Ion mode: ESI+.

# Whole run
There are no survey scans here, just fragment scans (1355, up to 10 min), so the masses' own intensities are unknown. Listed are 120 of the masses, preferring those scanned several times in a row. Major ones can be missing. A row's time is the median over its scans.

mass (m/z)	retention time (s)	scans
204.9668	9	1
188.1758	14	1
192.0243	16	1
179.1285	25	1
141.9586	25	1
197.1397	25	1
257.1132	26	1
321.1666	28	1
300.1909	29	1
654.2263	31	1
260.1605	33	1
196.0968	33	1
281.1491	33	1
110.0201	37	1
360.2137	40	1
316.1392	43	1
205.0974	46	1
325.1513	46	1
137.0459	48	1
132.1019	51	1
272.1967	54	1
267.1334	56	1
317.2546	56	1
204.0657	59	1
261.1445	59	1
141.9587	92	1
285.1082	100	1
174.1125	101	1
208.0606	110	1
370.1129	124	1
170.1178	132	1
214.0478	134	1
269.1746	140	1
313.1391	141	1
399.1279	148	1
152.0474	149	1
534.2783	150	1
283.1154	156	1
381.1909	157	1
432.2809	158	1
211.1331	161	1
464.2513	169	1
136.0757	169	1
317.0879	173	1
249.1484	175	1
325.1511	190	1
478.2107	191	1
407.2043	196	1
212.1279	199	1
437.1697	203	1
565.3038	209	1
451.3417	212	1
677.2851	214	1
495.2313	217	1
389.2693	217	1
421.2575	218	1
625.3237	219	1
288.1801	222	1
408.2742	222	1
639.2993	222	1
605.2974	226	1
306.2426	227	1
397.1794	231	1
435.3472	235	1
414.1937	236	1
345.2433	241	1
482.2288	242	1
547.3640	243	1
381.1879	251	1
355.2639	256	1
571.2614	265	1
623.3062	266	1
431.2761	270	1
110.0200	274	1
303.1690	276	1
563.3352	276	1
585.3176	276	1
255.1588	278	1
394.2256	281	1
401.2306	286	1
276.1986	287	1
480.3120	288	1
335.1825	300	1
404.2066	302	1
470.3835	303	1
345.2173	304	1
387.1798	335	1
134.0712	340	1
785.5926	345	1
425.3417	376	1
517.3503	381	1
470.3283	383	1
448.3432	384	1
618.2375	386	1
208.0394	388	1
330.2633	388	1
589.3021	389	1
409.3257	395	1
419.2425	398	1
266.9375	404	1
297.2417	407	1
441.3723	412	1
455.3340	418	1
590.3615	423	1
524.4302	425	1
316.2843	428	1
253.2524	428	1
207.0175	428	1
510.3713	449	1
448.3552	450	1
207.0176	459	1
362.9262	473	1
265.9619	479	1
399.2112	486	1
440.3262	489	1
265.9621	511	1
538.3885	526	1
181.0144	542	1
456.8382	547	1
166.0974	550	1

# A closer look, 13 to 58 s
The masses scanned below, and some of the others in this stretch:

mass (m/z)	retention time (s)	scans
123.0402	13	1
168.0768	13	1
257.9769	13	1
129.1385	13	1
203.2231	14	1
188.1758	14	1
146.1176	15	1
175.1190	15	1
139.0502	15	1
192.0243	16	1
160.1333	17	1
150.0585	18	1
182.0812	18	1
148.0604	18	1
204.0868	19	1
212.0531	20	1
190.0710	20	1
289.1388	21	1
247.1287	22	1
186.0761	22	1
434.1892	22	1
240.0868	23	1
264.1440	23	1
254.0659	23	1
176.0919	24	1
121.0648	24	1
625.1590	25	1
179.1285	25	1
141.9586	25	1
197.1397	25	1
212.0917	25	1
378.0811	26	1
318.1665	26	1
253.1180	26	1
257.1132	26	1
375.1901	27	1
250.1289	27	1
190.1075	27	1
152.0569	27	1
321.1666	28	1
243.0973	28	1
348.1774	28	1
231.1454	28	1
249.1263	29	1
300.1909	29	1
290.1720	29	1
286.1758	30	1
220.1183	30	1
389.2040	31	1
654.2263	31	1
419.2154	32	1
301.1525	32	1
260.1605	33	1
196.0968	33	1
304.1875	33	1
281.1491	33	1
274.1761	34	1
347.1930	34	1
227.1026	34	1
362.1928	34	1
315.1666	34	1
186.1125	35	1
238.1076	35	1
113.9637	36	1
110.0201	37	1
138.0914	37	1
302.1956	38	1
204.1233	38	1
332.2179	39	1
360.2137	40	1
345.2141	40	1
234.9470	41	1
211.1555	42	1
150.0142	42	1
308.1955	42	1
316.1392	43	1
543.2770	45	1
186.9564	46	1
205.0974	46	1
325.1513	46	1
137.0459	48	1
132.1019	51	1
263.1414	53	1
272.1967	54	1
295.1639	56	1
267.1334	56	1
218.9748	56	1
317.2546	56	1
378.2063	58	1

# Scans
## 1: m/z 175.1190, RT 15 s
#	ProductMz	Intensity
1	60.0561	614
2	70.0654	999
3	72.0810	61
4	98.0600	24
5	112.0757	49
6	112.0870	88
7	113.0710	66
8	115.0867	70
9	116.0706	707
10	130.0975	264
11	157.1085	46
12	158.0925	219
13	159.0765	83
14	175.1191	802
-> [M+H]+ of Arginine (C6H14N4O2); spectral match. N=C(N)NCCCC(N)C(=O)O.
Annotated peaks: 70.0654 = C4H8N+ | 72.0810 = C4H10N+ | 98.0600 = C5H8NO+ (CH7N3O lost) | 112.0870 = C5H10N3+ (CH5NO2 lost) | 113.0710 = C5H9N2O+ (CH6N2O lost) | 115.0867 = C5H11N2O+ (CH4N2O lost) | 116.0706 = C5H10NO2+ from *CCCC(N)C(=O)O | 130.0975 = C5H12N3O+ (CH3NO lost) | 157.1085 = C6H13N4O+ (H2O lost) | 158.0925 = C6H12N3O2+ (NH3 lost) | 175.1191 = precursor

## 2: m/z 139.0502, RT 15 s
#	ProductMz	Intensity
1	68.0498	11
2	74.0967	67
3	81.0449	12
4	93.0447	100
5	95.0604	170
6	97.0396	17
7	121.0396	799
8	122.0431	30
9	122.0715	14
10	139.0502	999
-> Neutral formula C6H6N2O2 ([M+H]+); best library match Urocanic acid, SMILES O=C(O)C=Cc1cnc[nH]1.
Annotated peaks: 93.0447 = C5H5N2+ (CH2O2 lost) | 95.0604 = C5H7N2+ (CO2 lost) | 97.0396 = C4H5N2O+ (C2H2O lost) | 121.0396 = C6H5N2O+ (H2O lost) | 139.0502 = precursor

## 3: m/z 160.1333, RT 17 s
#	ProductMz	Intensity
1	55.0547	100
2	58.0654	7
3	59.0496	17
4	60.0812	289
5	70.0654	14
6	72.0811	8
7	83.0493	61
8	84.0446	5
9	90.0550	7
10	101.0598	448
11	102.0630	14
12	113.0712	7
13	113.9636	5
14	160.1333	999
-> The ion is C8H18NO2+.
Annotated peaks: 55.0547 = C4H7+ | 60.0812 = C3H10N+ | 83.0493 = C5H7O+ | 101.0598 = C5H9O2+ (C3H9N lost) | 160.1333 = precursor

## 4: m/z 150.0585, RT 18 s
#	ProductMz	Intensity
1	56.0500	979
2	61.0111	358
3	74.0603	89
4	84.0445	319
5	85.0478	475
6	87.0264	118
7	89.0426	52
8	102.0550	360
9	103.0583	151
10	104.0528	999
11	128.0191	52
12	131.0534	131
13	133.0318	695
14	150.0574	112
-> [M+H]+ of Methionine (C5H11NO2S); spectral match. CSCCC(N)C(=O)O.
Annotated peaks: 56.0500 = C3H6N+ (C2H6O2S lost) | 61.0111 = C2H5S+ (C3H7NO2 lost) | 74.0603 = C3H8NO+ (C2H4OS lost) | 84.0445 = C4H6NO+ | 87.0264 = C4H7S+ (CH5NO2 lost) | 102.0550 = C4H8NO2+ (CH4S lost) | 104.0528 = C4H10NS+ (CH2O2 lost) | 133.0318 = C5H9O2S+ (NH3 lost) | 150.0574 = precursor

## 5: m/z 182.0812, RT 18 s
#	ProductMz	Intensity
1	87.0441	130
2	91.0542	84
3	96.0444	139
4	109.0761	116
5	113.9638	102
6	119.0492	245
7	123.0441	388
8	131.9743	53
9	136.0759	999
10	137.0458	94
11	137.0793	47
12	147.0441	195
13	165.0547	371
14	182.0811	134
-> Level 3: C9H11NO3 | [M+H]+ | Tyrosine or isomer | NC(Cc1ccc(O)cc1)C(=O)O. Class: Organic acids and derivatives > Carboxylic acids and derivatives.
Annotated peaks: 91.0542 = C7H7+ (C2H5NO3 lost) | 119.0492 = C8H7O+ (CH5NO2 lost) | 123.0441 = C7H7O2+ (C2H5NO lost) | 136.0759 = C8H10NO+ (CH2O2 lost) | 147.0441 = C9H7O2+ (H2O + NH3 lost) | 165.0547 = C9H9O3+ (NH3 lost) | 182.0811 = precursor

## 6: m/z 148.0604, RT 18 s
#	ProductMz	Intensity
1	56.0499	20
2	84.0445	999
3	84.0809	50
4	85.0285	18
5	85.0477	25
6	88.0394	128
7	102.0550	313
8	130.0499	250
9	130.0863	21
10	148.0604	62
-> [M+H]+, C5H9NO4, NC(CCC(=O)O)C(=O)O, glutamic acid [level 2].
Annotated peaks: 56.0499 = C3H6N+ (C2H4O4 lost) | 84.0445 = C4H6NO+ (CH2O2 + H2O lost) | 85.0285 = C4H5O2+ (CH5NO2 lost) | 102.0550 = C4H8NO2+ (CH2O2 lost) | 130.0499 = C5H8NO3+ (H2O lost) | 148.0604 = precursor

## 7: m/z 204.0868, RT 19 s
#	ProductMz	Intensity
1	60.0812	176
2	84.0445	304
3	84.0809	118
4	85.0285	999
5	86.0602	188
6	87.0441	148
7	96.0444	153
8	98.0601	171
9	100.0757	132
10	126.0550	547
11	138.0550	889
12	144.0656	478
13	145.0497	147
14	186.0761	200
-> The ion is C8H14NO5+. Class: Organooxygen compounds. Possibly formed in the source.
Annotated peaks: 60.0812 = C3H10N+ | 84.0445 = C4H6NO+ | 84.0809 = C5H10N+ | 85.0285 = C4H5O2+ | 86.0602 = C4H8NO+ | 87.0441 = C4H7O2+ | 96.0444 = C5H6NO+ | 98.0601 = C5H8NO+ | 100.0757 = C5H10NO+ | 126.0550 = C6H8NO2+ (C2H6O3 lost) | 138.0550 = C7H8NO2+ | 144.0656 = C6H10NO3+ (C2H4O2 lost) | 145.0497 = C6H9O4+ (C2H5NO lost) | 186.0761 = C8H12NO4+ (H2O lost)

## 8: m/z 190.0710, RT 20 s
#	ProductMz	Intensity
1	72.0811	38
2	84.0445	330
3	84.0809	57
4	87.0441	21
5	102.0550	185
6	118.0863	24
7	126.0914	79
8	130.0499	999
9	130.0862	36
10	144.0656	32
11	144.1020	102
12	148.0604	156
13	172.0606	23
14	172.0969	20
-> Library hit: N-acetyl-dl-glutamic acid; C7H11NO5; [M+H]+; CC(=O)NC(CCC(=O)O)C(=O)O.
Annotated peaks: 72.0811 = C4H10N+ | 84.0445 = C4H6NO+ | 84.0809 = C5H10N+ | 102.0550 = C4H8NO2+ (C3H4O3 lost) | 118.0863 = C5H12NO2+ (C2O3 lost) | 130.0499 = C5H8NO3+ from *CC(NC(C)=O)C(=O)O | 144.0656 = C6H10NO3+ (CH2O2 lost) | 148.0604 = C5H10NO4+ (C2H2O lost) | 172.0606 = C7H10NO4+ (H2O lost)

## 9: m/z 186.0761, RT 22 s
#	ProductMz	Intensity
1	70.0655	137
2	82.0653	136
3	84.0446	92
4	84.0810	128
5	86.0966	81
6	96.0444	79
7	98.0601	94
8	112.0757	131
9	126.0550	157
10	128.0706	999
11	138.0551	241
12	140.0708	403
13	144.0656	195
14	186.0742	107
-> The ion is C8H12NO4+. Possibly formed in the source.
Annotated peaks: 70.0655 = C4H8N+ | 82.0653 = C5H8N+ | 84.0446 = C4H6NO+ | 84.0810 = C5H10N+ | 86.0966 = C5H12N+ (C3O4 lost) | 96.0444 = C5H6NO+ (C3H6O3 lost) | 98.0601 = C5H8NO+ (C3H4O3 lost) | 112.0757 = C6H10NO+ (C2H2O3 lost) | 126.0550 = C6H8NO2+ (C2H4O2 lost) | 128.0706 = C6H10NO2+ (C2H2O2 lost) | 138.0551 = C7H8NO2+ (CH4O2 lost) | 140.0708 = C7H10NO2+ (CH2O2 lost) | 144.0656 = C6H10NO3+ (C2H2O lost) | 186.0742 = precursor

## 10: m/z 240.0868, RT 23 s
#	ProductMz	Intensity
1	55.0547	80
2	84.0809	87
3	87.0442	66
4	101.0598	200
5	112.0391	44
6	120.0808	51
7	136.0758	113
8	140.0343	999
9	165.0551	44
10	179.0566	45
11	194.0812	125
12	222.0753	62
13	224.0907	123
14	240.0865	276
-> The ion is C11H14NO5+. Class: Pyridines and derivatives.
Annotated peaks: 55.0547 = C4H7+ | 84.0809 = C5H10N+ | 87.0442 = C4H7O2+ | 101.0598 = C5H9O2+ | 112.0391 = C5H6NO2+ | 120.0808 = C8H10N+ | 136.0758 = C8H10NO+ | 140.0343 = C6H6NO3+ | 165.0551 = C9H9O3+ (C2H5NO2 lost) | 194.0812 = C10H12NO3+ (CH2O2 lost) | 222.0753 = C11H12NO4+ (H2O lost) | 240.0865 = precursor

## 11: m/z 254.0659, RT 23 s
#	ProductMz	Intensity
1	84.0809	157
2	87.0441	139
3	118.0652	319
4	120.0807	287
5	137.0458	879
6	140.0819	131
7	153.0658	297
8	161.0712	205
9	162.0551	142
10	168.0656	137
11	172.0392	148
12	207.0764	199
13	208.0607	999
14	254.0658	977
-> Likely formula C11H11NO6 ([M+H]+, ion C11H12NO6+).
Annotated peaks: 87.0441 = C4H7O2+ | 118.0652 = C8H8N+ | 120.0807 = C8H10N+ | 162.0551 = C9H8NO2+ (C2H4O4 lost) | 168.0656 = C8H10NO3+ (C3H2O3 lost) | 172.0392 = C10H6NO2+ | 208.0607 = C10H10NO4+ (CH2O2 lost) | 254.0658 = precursor

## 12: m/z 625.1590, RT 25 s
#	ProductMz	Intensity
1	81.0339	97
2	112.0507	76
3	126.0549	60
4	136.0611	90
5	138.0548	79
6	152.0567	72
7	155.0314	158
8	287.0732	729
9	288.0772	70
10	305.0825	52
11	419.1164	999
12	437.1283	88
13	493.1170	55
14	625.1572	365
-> Likely formula C22H34O19 ([M+Na]+, ion C22H34NaO19+). Class: Organooxygen compounds.
Possible structures for C22H34O19 [M+Na]+ (probability): Ribocitrin, O=C(O)CCC(CC(=O)O)(OC1OC(CO)C(OC2OC(CO)C(O)C2OC2OC(CO)C(O)C2O)C1O)C(=O)O: 0.46 | O=C(O)CCC(CC(=O)O)(OC1OC(CO)C(OC2OC(CO)C(O)C2O)C1OC1OC(CO)C(O)C1O)C(=O)O: 0.18 | something else: 0.36
Annotated peaks: 81.0339 = C5H5O+ | 155.0314 = C5H8NaO4+ | 287.0732 = C10H16NaO8+ | 305.0825 = C19H13O4+ | 493.1170 = C17H26NaO15+ | 625.1572 = precursor

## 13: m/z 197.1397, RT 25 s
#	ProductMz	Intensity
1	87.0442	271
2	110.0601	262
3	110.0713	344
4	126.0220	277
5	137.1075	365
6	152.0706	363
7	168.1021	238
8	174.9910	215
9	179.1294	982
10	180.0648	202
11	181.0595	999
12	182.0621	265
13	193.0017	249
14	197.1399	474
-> The ion is C9H17N4O+. This scan alone may not settle the call.

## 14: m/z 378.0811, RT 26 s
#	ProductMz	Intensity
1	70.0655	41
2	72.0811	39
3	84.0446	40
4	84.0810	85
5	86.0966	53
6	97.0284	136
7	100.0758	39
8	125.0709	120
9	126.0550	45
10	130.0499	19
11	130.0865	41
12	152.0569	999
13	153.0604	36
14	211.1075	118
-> [M+H]+ of C11H16N5O8P; a weak lead is COCC1OC(n2cnc3c(=O)[nH]c(N)nc32)C(O)C1OP(=O)(O)O or something close to it.
Annotated peaks: 70.0655 = C4H8N+ | 84.0446 = C4H6NO+ | 84.0810 = C5H10N+ | 86.0966 = C5H12N+ | 97.0284 = C5H5O2+ | 125.0709 = C6H9N2O+ | 126.0550 = C6H8NO2+ | 130.0865 = C6H12NO2+ | 152.0569 = C5H6N5O+ | 211.1075 = C10H15N2O3+

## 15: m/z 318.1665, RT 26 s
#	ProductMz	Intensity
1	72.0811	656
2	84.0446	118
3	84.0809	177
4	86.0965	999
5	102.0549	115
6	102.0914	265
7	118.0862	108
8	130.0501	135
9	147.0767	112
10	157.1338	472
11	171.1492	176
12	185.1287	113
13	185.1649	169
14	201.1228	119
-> Likely formula C13H23N3O6 ([M+H]+, ion C13H24N3O6+).
Annotated peaks: 72.0811 = C4H10N+ | 84.0446 = C4H6NO+ | 84.0809 = C5H10N+ | 86.0965 = C5H12N+ | 102.0549 = C4H8NO2+ | 102.0914 = C5H12NO+ | 118.0862 = C5H12NO2+ | 130.0501 = C5H8NO3+ | 147.0767 = C5H11N2O3+ | 157.1338 = C8H17N2O+ | 171.1492 = C9H19N2O+ | 185.1287 = C9H17N2O2+ | 185.1649 = C10H21N2O+ | 201.1228 = C9H17N2O3+

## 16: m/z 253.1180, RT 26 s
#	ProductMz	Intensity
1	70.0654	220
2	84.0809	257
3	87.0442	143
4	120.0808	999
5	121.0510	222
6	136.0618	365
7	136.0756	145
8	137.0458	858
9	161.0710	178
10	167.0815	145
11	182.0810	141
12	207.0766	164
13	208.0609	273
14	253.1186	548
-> Likely formula C12H16N2O4 ([M+H]+, ion C12H17N2O4+).
Annotated peaks: 70.0654 = C4H8N+ | 84.0809 = C5H10N+ | 87.0442 = C4H7O2+ | 120.0808 = C8H10N+ | 136.0756 = C8H10NO+ | 161.0710 = C9H9N2O+ (C3H8O3 lost) | 167.0815 = C8H11N2O2+ (C4H6O2 lost) | 182.0810 = C9H12NO3+ (C3H5NO lost) | 207.0766 = C10H11N2O3+ (C2H6O lost) | 208.0609 = C10H10NO4+ (C2H7N lost) | 253.1186 = precursor

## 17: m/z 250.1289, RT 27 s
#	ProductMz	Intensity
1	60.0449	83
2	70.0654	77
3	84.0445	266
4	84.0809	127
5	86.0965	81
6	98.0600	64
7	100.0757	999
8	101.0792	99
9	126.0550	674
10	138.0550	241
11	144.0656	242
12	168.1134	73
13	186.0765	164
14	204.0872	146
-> Likely formula C10H19NO6 ([M+H]+, ion C10H20NO6+). Class: Organooxygen compounds.
Possible structures for C10H19NO6 [M+H]+ (probability): CCOC1OC(CO)C(O)C(O)C1NC(C)=O: 0.09 | CCCC(=O)NC1C(O)OC(CO)C(O)C1O: 0.03 | something else: 0.88
Annotated peaks: 60.0449 = C2H6NO+ | 70.0654 = C4H8N+ | 84.0445 = C4H6NO+ | 84.0809 = C5H10N+ | 86.0965 = C5H12N+ | 98.0600 = C5H8NO+ | 100.0757 = C5H10NO+ | 126.0550 = C6H8NO2+ | 138.0550 = C7H8NO2+ | 144.0656 = C6H10NO3+ | 186.0765 = C8H12NO4+ | 204.0872 = C8H14NO5+ (C2H6O lost)

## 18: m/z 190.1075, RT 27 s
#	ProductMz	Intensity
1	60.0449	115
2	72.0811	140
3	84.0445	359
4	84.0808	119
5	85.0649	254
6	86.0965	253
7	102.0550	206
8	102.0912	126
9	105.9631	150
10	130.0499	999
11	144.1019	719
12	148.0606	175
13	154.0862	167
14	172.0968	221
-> The ion is C8H16NO4+.
Annotated peaks: 60.0449 = C2H6NO+ | 72.0811 = C4H10N+ | 84.0445 = C4H6NO+ | 84.0808 = C5H10N+ | 85.0649 = C5H9O+ | 86.0965 = C5H12N+ | 102.0550 = C4H8NO2+ (C4H8O2 lost) | 102.0912 = C5H12NO+ (C3H4O3 lost) | 130.0499 = C5H8NO3+ (C3H8O lost) | 144.1019 = C7H14NO2+ (CH2O2 lost) | 148.0606 = C5H10NO4+ (C3H6 lost) | 154.0862 = C8H12NO2+ (2 H2O lost) | 172.0968 = C8H14NO3+ (H2O lost)

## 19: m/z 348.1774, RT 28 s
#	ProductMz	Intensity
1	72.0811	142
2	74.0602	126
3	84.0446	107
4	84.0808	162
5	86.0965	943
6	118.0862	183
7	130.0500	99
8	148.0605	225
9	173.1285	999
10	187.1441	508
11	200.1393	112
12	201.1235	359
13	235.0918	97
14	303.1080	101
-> Likely formula C14H25N3O7 ([M+H]+, ion C14H26N3O7+). Class: Polypeptides.
Possible structures for C14H25N3O7 [M+H]+ (probability): Leu-Ser-Glu, CC(C)CC(N)C(=O)NC(CO)C(=O)NC(CCC(=O)O)C(=O)O: 0.14 | something else: 0.86
Annotated peaks: 72.0811 = C4H10N+ | 74.0602 = C3H8NO+ | 84.0446 = C4H6NO+ | 84.0808 = C5H10N+ | 86.0965 = C5H12N+ | 118.0862 = C5H12NO2+ | 130.0500 = C5H8NO3+ | 148.0605 = C5H10NO4+ | 173.1285 = C8H17N2O2+ | 187.1441 = C9H19N2O2+ | 200.1393 = C9H18N3O2+ | 201.1235 = C9H17N2O3+ | 235.0918 = C8H15N2O6+

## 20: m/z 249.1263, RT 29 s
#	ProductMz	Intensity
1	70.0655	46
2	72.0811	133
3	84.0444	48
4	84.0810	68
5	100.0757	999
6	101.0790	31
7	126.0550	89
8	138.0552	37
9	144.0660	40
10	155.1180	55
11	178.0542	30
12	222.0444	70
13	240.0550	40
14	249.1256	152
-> Likely formula C10H20N2O3S ([M+H]+, ion C10H21N2O3S+).
Annotated peaks: 70.0655 = C4H8N+ | 72.0811 = C4H10N+ | 84.0444 = C4H6NO+ | 84.0810 = C5H10N+ | 100.0757 = C5H10NO+ | 126.0550 = C6H8NO2+ | 155.1180 = C8H15N2O+ (C2H6O2S lost) | 249.1256 = precursor

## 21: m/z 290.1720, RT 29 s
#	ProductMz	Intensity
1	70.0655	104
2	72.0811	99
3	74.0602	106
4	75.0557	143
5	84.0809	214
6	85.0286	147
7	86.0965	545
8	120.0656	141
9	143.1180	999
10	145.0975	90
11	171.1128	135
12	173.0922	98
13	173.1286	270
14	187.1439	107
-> Likely formula C12H23N3O5 ([M+H]+, ion C12H24N3O5+).
Possible structures for C12H23N3O5 [M+H]+ (probability): Gly-Thr-Ile, CCC(C)C(NC(=O)C(NC(=O)CN)C(C)O)C(=O)O: 0.08 | Ser-Ala-Ile, CCC(C)C(NC(=O)C(C)NC(=O)C(N)CO)C(=O)O: 0.04 | Gly-Ile-Thr, CCC(C)C(NC(=O)CN)C(=O)NC(C(=O)O)C(C)O: 0.04 | something else: 0.84
Annotated peaks: 70.0655 = C4H8N+ | 72.0811 = C4H10N+ | 74.0602 = C3H8NO+ | 75.0557 = C2H7N2O+ | 84.0809 = C5H10N+ | 85.0286 = C4H5O2+ | 86.0965 = C5H12N+ | 120.0656 = C4H10NO3+ | 143.1180 = C7H15N2O+ | 145.0975 = C6H13N2O2+ | 171.1128 = C8H15N2O2+ | 173.0922 = C7H13N2O3+ | 173.1286 = C8H17N2O2+ | 187.1439 = C9H19N2O2+

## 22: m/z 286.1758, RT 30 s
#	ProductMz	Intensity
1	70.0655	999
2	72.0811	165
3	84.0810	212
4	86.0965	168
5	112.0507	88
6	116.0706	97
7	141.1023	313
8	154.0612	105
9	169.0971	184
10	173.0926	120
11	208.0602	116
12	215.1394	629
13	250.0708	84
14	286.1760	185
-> Likely formula C13H23N3O4 ([M+H]+, ion C13H24N3O4+).
Annotated peaks: 70.0655 = C4H8N+ | 72.0811 = C4H10N+ | 84.0810 = C5H10N+ | 86.0965 = C5H12N+ | 112.0507 = C4H6N3O+ | 116.0706 = C5H10NO2+ | 141.1023 = C7H13N2O+ | 154.0612 = C6H8N3O2+ | 169.0971 = C8H13N2O2+ | 173.0926 = C7H13N2O3+ | 215.1394 = C10H19N2O3+ (C3H5NO lost) | 286.1760 = precursor

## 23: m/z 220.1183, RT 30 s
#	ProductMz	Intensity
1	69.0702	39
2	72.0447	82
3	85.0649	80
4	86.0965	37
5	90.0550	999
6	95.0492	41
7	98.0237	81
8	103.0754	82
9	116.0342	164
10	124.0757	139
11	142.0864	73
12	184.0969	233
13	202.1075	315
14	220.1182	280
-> pantothenic acid, C9H17NO5, [M+H]+, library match (level 2). SMILES CC(C)(CO)C(O)C(=O)NCCC(=O)O.
Annotated peaks: 69.0702 = C5H9+ | 72.0447 = C3H6NO+ | 85.0649 = C5H9O+ | 86.0965 = C5H12N+ | 90.0550 = C3H8NO2+ | 95.0492 = C6H7O+ | 98.0237 = C4H4NO2+ | 103.0754 = C5H11O2+ from *C(O)C(C)(C)CO | 116.0342 = C4H6NO3+ from *C(=O)NCCC(=O)O | 124.0757 = C7H10NO+ | 142.0864 = C7H12NO2+ (C2H6O3 lost) | 184.0969 = C9H14NO3+ (2 H2O lost) | 202.1075 = C9H16NO4+ (H2O lost) | 220.1182 = precursor

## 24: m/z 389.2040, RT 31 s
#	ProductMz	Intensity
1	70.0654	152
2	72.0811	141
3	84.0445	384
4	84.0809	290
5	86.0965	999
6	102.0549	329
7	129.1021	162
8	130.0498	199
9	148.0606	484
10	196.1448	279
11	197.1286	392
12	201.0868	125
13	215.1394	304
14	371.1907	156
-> Likely formula C16H28N4O7 ([M+H]+, ion C16H29N4O7+). Class: Polypeptides.
Annotated peaks: 70.0654 = C4H8N+ | 72.0811 = C4H10N+ | 84.0445 = C4H6NO+ | 84.0809 = C5H10N+ | 86.0965 = C5H12N+ | 102.0549 = C4H8NO2+ | 129.1021 = C6H13N2O+ | 130.0498 = C5H8NO3+ | 148.0606 = C5H10NO4+ | 196.1448 = C10H18N3O+ | 197.1286 = C10H17N2O2+ | 201.0868 = C8H13N2O4+ | 215.1394 = C10H19N2O3+ | 371.1907 = C16H27N4O6+ (H2O lost)

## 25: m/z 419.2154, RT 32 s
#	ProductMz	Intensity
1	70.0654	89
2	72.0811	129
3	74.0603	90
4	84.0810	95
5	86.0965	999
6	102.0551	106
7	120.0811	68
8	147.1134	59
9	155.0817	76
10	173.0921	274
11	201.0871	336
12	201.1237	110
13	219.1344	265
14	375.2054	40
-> Likely formula C17H30N4O8 ([M+H]+, ion C17H31N4O8+).
Annotated peaks: 70.0654 = C4H8N+ | 72.0811 = C4H10N+ | 74.0603 = C3H8NO+ | 84.0810 = C5H10N+ | 86.0965 = C5H12N+ | 102.0551 = C4H8NO2+ | 120.0811 = C8H10N+ | 147.1134 = C6H15N2O2+ | 155.0817 = C7H11N2O2+ | 173.0921 = C7H13N2O3+ | 201.0871 = C8H13N2O4+ | 201.1237 = C9H17N2O3+ | 219.1344 = C9H19N2O4+

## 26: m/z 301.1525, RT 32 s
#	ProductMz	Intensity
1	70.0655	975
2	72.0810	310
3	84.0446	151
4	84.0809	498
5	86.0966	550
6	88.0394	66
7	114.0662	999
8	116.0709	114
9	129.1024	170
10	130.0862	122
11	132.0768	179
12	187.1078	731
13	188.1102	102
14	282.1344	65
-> Best ion formula, uncertain: C15H22N2NaO3+. The call may need more than this one scan.
Possible structures for C15H22N2O3 [M+Na]+ (probability): H-Leu-Phe-OH, CC(C)CC(N)C(=O)NC(Cc1ccccc1)C(=O)O: 0.04 | H-Ile-Phe, CCC(C)C(N)C(=O)NC(Cc1ccccc1)C(=O)O: 0.03 | Phenylalanylisoleucine, CCC(C)C(NC(=O)C(N)Cc1ccccc1)C(=O)O: 0.03 | something else: 0.90
Annotated peaks: 70.0655 = C4H8N+ | 72.0810 = C4H10N+ | 84.0446 = C4H6NO+ | 84.0809 = C5H10N+ | 86.0966 = C5H12N+ | 88.0394 = C3H6NO2+ | 129.1024 = C6H13N2O+ | 130.0862 = C6H12NO2+ | 187.1078 = C8H15N2O3+

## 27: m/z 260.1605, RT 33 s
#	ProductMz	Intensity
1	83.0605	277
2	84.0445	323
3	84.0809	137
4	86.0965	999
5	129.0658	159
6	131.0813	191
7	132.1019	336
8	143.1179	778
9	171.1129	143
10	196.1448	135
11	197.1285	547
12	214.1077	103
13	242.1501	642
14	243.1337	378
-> Likely formula C11H21N3O4 ([M+H]+, ion C11H22N3O4+). Class: Carboxylic acids and derivatives.
Possible structures for C11H21N3O4 [M+H]+ (probability): Gln-Ile, CCC(C)C(NC(=O)C(N)CCC(N)=O)C(=O)O: 0.13 | Gln-Leu, CC(C)CC(NC(=O)C(N)CCC(N)=O)C(=O)O: 0.04 | something else: 0.83
Annotated peaks: 83.0605 = C4H7N2+ | 84.0445 = C4H6NO+ | 84.0809 = C5H10N+ | 86.0965 = C5H12N+ | 129.0658 = C5H9N2O2+ | 131.0813 = C5H11N2O2+ | 132.1019 = C6H14NO2+ | 143.1179 = C7H15N2O+ | 171.1129 = C8H15N2O2+ (C3H7NO2 lost) | 196.1448 = C10H18N3O+ (CH2O2 + H2O lost) | 197.1285 = C10H17N2O2+ (CH5NO2 lost) | 214.1077 = C10H16NO4+ (CH6N2 lost) | 242.1501 = C11H20N3O3+ (H2O lost) | 243.1337 = C11H19N2O4+ (NH3 lost)

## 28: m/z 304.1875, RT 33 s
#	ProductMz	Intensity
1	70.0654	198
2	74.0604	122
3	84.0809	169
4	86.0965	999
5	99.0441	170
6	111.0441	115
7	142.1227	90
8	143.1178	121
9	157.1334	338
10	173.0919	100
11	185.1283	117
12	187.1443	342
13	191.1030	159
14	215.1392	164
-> Likely formula C13H25N3O5 ([M+H]+, ion C13H26N3O5+). Class: Polypeptides.
Possible structures for C13H25N3O5 [M+H]+ (probability): Ile-Ala-Thr, CCC(C)C(N)C(=O)NC(C)C(=O)NC(C(=O)O)C(C)O: 0.24 | Leu-Ala-Thr, CC(C)CC(N)C(=O)NC(C)C(=O)NC(C(=O)O)C(C)O: 0.06 | something else: 0.70
Annotated peaks: 70.0654 = C4H8N+ | 74.0604 = C3H8NO+ | 84.0809 = C5H10N+ | 86.0965 = C5H12N+ | 99.0441 = C5H7O2+ | 111.0441 = C6H7O2+ | 142.1227 = C8H16NO+ | 143.1178 = C7H15N2O+ | 157.1334 = C8H17N2O+ | 173.0919 = C7H13N2O3+ | 185.1283 = C9H17N2O2+ | 187.1443 = C9H19N2O2+ | 191.1030 = C7H15N2O4+ | 215.1392 = C10H19N2O3+ (C3H7NO2 lost)

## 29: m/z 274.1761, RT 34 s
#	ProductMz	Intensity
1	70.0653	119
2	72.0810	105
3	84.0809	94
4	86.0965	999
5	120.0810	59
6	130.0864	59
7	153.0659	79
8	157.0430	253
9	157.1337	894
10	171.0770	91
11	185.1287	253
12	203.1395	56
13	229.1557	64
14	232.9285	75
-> Likely formula C12H23N3O4 ([M+H]+, ion C12H24N3O4+). Class: Polypeptides.
Possible structures for C12H23N3O4 [M+H]+ (probability): Ile-Ala-Ala, CCC(C)C(N)C(=O)NC(C)C(=O)NC(C)C(=O)O: 0.15 | Leu-Ala-Ala, CC(C)CC(N)C(=O)NC(C)C(=O)NC(C)C(=O)O: 0.11 | something else: 0.74
Annotated peaks: 70.0653 = C4H8N+ | 72.0810 = C4H10N+ | 84.0809 = C5H10N+ | 86.0965 = C5H12N+ | 120.0810 = C8H10N+ | 130.0864 = C6H12NO2+ | 157.1337 = C8H17N2O+ | 171.0770 = C7H11N2O3+ | 185.1287 = C9H17N2O2+ (C3H7NO2 lost) | 203.1395 = C9H19N2O3+ (C3H5NO lost) | 229.1557 = C11H21N2O3+ (CH3NO lost)

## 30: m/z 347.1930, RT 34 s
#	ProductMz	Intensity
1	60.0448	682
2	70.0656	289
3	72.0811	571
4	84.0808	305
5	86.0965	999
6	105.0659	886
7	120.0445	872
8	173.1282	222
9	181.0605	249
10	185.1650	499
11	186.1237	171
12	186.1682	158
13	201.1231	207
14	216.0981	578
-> Likely formula C14H26N4O6 ([M+H]+, ion C14H27N4O6+).
Annotated peaks: 60.0448 = C2H6NO+ | 70.0656 = C4H8N+ | 72.0811 = C4H10N+ | 84.0808 = C5H10N+ | 86.0965 = C5H12N+ | 105.0659 = C3H9N2O2+ | 120.0445 = C7H6NO+ | 173.1282 = C8H17N2O2+ | 181.0605 = C8H9N2O3+ | 185.1650 = C10H21N2O+ | 186.1237 = C8H16N3O2+ | 201.1231 = C9H17N2O3+ | 216.0981 = C8H14N3O4+

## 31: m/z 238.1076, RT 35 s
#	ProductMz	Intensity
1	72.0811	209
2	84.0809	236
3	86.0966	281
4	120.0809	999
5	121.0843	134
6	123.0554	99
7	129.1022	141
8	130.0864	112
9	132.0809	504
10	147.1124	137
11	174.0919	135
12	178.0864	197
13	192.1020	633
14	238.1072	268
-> Likely formula C12H15NO4 ([M+H]+, ion C12H16NO4+). Class: Carboxylic acids and derivatives.
Possible structures for C12H15NO4 [M+H]+ (probability): 2-[(2-methoxyacetyl)amino]-3-phenylpropanoic acid, COCC(=O)NC(Cc1ccccc1)C(=O)O: 0.10 | 2-(2-carboxyethylamino)-3-phenylpropanoic acid, O=C(O)CCNC(Cc1ccccc1)C(=O)O (in silico): 0.05 | something else: 0.85
Annotated peaks: 72.0811 = C4H10N+ | 84.0809 = C5H10N+ | 86.0966 = C5H12N+ | 120.0809 = C8H10N+ | 130.0864 = C6H12NO2+ | 132.0809 = C9H10N+ | 174.0919 = C11H12NO+ (CH2O2 + H2O lost) | 178.0864 = C10H12NO2+ (C2H4O2 lost) | 192.1020 = C11H14NO2+ (CH2O2 lost) | 238.1072 = precursor

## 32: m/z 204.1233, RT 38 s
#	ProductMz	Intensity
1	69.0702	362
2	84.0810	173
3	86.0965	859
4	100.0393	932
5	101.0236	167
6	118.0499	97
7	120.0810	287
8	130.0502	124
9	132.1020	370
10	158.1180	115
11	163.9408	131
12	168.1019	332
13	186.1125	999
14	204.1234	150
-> The ion is C9H18NO4+.
Annotated peaks: 69.0702 = C5H9+ | 84.0810 = C5H10N+ | 86.0965 = C5H12N+ | 100.0393 = C4H6NO2+ | 101.0236 = C4H5O3+ | 118.0499 = C4H8NO3+ (C5H10O lost) | 120.0810 = C8H10N+ | 130.0502 = C5H8NO3+ (C4H10O lost) | 132.1020 = C6H14NO2+ (C3H4O2 lost) | 158.1180 = C8H16NO2+ (CH2O2 lost) | 168.1019 = C9H14NO2+ (2 H2O lost) | 186.1125 = C9H16NO3+ (H2O lost) | 204.1234 = precursor

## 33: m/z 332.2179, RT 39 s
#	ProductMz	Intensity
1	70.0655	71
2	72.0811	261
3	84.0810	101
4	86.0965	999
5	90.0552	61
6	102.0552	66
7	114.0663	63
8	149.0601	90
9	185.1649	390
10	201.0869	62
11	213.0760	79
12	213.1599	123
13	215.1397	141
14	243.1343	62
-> Likely formula C15H29N3O5 ([M+H]+, ion C15H30N3O5+).
Possible structures for C15H29N3O5 [M+H]+ (probability): Leu-Val-Thr, CC(C)CC(N)C(=O)NC(C(=O)NC(C(=O)O)C(C)O)C(C)C: 0.08 | Ile-Val-Thr, CCC(C)C(N)C(=O)NC(C(=O)NC(C(=O)O)C(C)O)C(C)C: 0.03 | something else: 0.89
Annotated peaks: 70.0655 = C4H8N+ | 72.0811 = C4H10N+ | 84.0810 = C5H10N+ | 86.0965 = C5H12N+ | 90.0552 = C3H8NO2+ | 102.0552 = C4H8NO2+ | 114.0663 = C4H8N3O+ | 149.0601 = C9H9O2+ | 185.1649 = C10H21N2O+ | 201.0869 = C8H13N2O4+ | 213.1599 = C11H21N2O2+ | 215.1397 = C10H19N2O3+ | 243.1343 = C11H19N2O4+ (C4H11NO lost)

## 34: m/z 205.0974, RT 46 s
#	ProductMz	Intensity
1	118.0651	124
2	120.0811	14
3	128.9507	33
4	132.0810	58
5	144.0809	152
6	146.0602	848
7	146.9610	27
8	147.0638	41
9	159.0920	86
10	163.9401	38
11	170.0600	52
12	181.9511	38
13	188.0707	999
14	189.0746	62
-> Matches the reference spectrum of Tryptophan. Formula C11H12N2O2, ion [M+H]+, structure NC(Cc1c[nH]c2ccccc12)C(=O)O. Could also be O=C(O)CNCc1c[nH]c2ccccc12. (Organoheterocyclic compounds > Indoles and derivatives).
Annotated peaks: 118.0651 = C8H8N+ (C3H5NO2 lost) | 132.0810 = C9H10N+ (C2H3NO2 lost) | 144.0809 = C10H10N+ (CH3NO2 lost) | 146.0602 = C9H8NO+ (C2H5NO lost) | 159.0920 = C10H11N2+ (CH2O2 lost) | 170.0600 = C11H8NO+ (H2O + NH3 lost) | 188.0707 = C11H10NO2+ (NH3 lost)

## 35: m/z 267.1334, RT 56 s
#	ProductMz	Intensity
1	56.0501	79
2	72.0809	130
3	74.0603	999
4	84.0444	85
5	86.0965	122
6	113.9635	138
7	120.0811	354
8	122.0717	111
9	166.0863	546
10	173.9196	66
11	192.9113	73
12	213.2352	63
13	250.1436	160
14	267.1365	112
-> [M+H]+ of C13H18N2O4. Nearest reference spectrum H-Thr-Phe-OH, CC(O)C(N)C(=O)NC(Cc1ccccc1)C(=O)O; the fit is partial, so an isomer is as likely. Class: Organic acids and derivatives > Carboxylic acids and derivatives.
Annotated peaks: 56.0501 = C3H6N+ | 72.0809 = C4H10N+ | 74.0603 = C3H8NO+ | 84.0444 = C4H6NO+ | 86.0965 = C5H12N+ | 120.0811 = C8H10N+ | 166.0863 = C9H12NO2+ | 267.1365 = precursor

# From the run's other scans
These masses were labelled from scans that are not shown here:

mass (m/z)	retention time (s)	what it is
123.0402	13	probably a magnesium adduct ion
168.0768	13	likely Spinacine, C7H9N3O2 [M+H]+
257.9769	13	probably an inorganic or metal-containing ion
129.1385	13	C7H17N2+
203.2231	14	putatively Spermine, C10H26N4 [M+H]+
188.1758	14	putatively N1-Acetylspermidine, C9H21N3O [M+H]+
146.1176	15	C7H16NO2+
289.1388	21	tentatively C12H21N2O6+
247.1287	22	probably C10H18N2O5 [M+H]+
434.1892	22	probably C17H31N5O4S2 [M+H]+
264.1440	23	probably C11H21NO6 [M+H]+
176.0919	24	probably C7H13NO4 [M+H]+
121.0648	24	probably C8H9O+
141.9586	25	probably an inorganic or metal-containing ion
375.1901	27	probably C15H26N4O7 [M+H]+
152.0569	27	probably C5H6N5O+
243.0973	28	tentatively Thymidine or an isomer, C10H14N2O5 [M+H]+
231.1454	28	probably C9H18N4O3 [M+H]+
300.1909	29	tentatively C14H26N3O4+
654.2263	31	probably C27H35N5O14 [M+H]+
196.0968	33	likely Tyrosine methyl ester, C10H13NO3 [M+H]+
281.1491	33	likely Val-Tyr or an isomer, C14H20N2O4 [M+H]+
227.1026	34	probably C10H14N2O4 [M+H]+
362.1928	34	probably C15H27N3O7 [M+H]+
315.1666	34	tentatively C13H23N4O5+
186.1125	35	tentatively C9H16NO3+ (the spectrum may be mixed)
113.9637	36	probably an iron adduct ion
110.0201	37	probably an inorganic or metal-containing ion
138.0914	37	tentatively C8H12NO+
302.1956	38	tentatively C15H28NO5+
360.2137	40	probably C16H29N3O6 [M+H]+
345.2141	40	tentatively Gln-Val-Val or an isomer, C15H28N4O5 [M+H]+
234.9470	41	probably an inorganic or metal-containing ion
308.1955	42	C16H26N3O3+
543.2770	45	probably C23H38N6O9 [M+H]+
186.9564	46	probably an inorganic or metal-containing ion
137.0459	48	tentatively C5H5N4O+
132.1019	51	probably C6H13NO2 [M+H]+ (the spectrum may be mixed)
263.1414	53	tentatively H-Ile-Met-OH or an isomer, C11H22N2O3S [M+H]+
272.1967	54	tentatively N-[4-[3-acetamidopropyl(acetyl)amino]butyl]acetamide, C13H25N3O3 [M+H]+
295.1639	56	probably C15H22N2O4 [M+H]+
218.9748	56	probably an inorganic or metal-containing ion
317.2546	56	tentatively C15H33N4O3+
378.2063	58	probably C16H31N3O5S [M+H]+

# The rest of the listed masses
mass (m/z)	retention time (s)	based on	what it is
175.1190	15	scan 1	putatively Arginine, C6H14N4O2 [M+H]+
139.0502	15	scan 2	putatively Urocanic acid, C6H6N2O2 [M+H]+
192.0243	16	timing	probably [M+2Na-H]+ of the molecule that gives 148.0604 (putatively glutamic acid)
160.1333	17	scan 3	C8H18NO2+
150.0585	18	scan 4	putatively Methionine, C5H11NO2S [M+H]+
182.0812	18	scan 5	tentatively Tyrosine or an isomer, C9H11NO3 [M+H]+
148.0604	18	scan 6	putatively glutamic acid, C5H9NO4 [M+H]+
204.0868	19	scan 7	C8H14NO5+
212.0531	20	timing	probably [M+Na]+ of the molecule that gives 190.0710 (putatively N-acetyl-dl-glutamic acid)
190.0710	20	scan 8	putatively N-acetyl-dl-glutamic acid, C7H11NO5 [M+H]+
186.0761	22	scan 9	C8H12NO4+
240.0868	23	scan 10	C11H14NO5+
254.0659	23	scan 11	probably C11H11NO6 [M+H]+
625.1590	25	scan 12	probably C22H34O19 [M+Na]+
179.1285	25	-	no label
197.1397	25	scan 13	probably C9H17N4O+
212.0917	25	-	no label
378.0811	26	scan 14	tentatively COCC1OC(n2cnc3c(=O)[nH]c(N)nc32)C(O)C1OP(=O)(O)O or an isomer, C11H16N5O8P [M+H]+
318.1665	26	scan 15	probably C13H23N3O6 [M+H]+
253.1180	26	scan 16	probably C12H16N2O4 [M+H]+
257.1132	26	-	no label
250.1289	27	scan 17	probably C10H19NO6 [M+H]+
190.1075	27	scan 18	C8H16NO4+
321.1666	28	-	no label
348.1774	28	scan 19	probably C14H25N3O7 [M+H]+
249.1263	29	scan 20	probably C10H20N2O3S [M+H]+
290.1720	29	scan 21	probably C12H23N3O5 [M+H]+
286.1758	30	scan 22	probably C13H23N3O4 [M+H]+
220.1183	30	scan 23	putatively pantothenic acid, C9H17NO5 [M+H]+
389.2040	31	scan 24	probably C16H28N4O7 [M+H]+
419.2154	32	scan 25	probably C17H30N4O8 [M+H]+
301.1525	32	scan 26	tentatively C15H22N2NaO3+
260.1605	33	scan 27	probably C11H21N3O4 [M+H]+
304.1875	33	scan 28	probably C13H25N3O5 [M+H]+
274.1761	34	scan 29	probably C12H23N3O4 [M+H]+
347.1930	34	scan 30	probably C14H26N4O6 [M+H]+
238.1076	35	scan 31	probably C12H15NO4 [M+H]+
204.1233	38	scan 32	C9H18NO4+
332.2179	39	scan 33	probably C15H29N3O5 [M+H]+
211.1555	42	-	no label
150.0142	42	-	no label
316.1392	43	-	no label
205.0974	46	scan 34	putatively Tryptophan or an isomer, C11H12N2O2 [M+H]+
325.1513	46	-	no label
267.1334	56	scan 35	tentatively H-Thr-Phe-OH or an isomer, C13H18N2O4 [M+H]+

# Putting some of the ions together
- At 18 s, 2 masses probably come from one molecule, putatively glutamic acid (C5H9NO4): 148.0604 [M+H]+ and 192.0243 [M+2Na-H]+.
- At 20 s, 2 masses probably come from one molecule, putatively N-acetyl-dl-glutamic acid (C7H11NO5): 190.0710 [M+H]+ and 212.0531 [M+Na]+.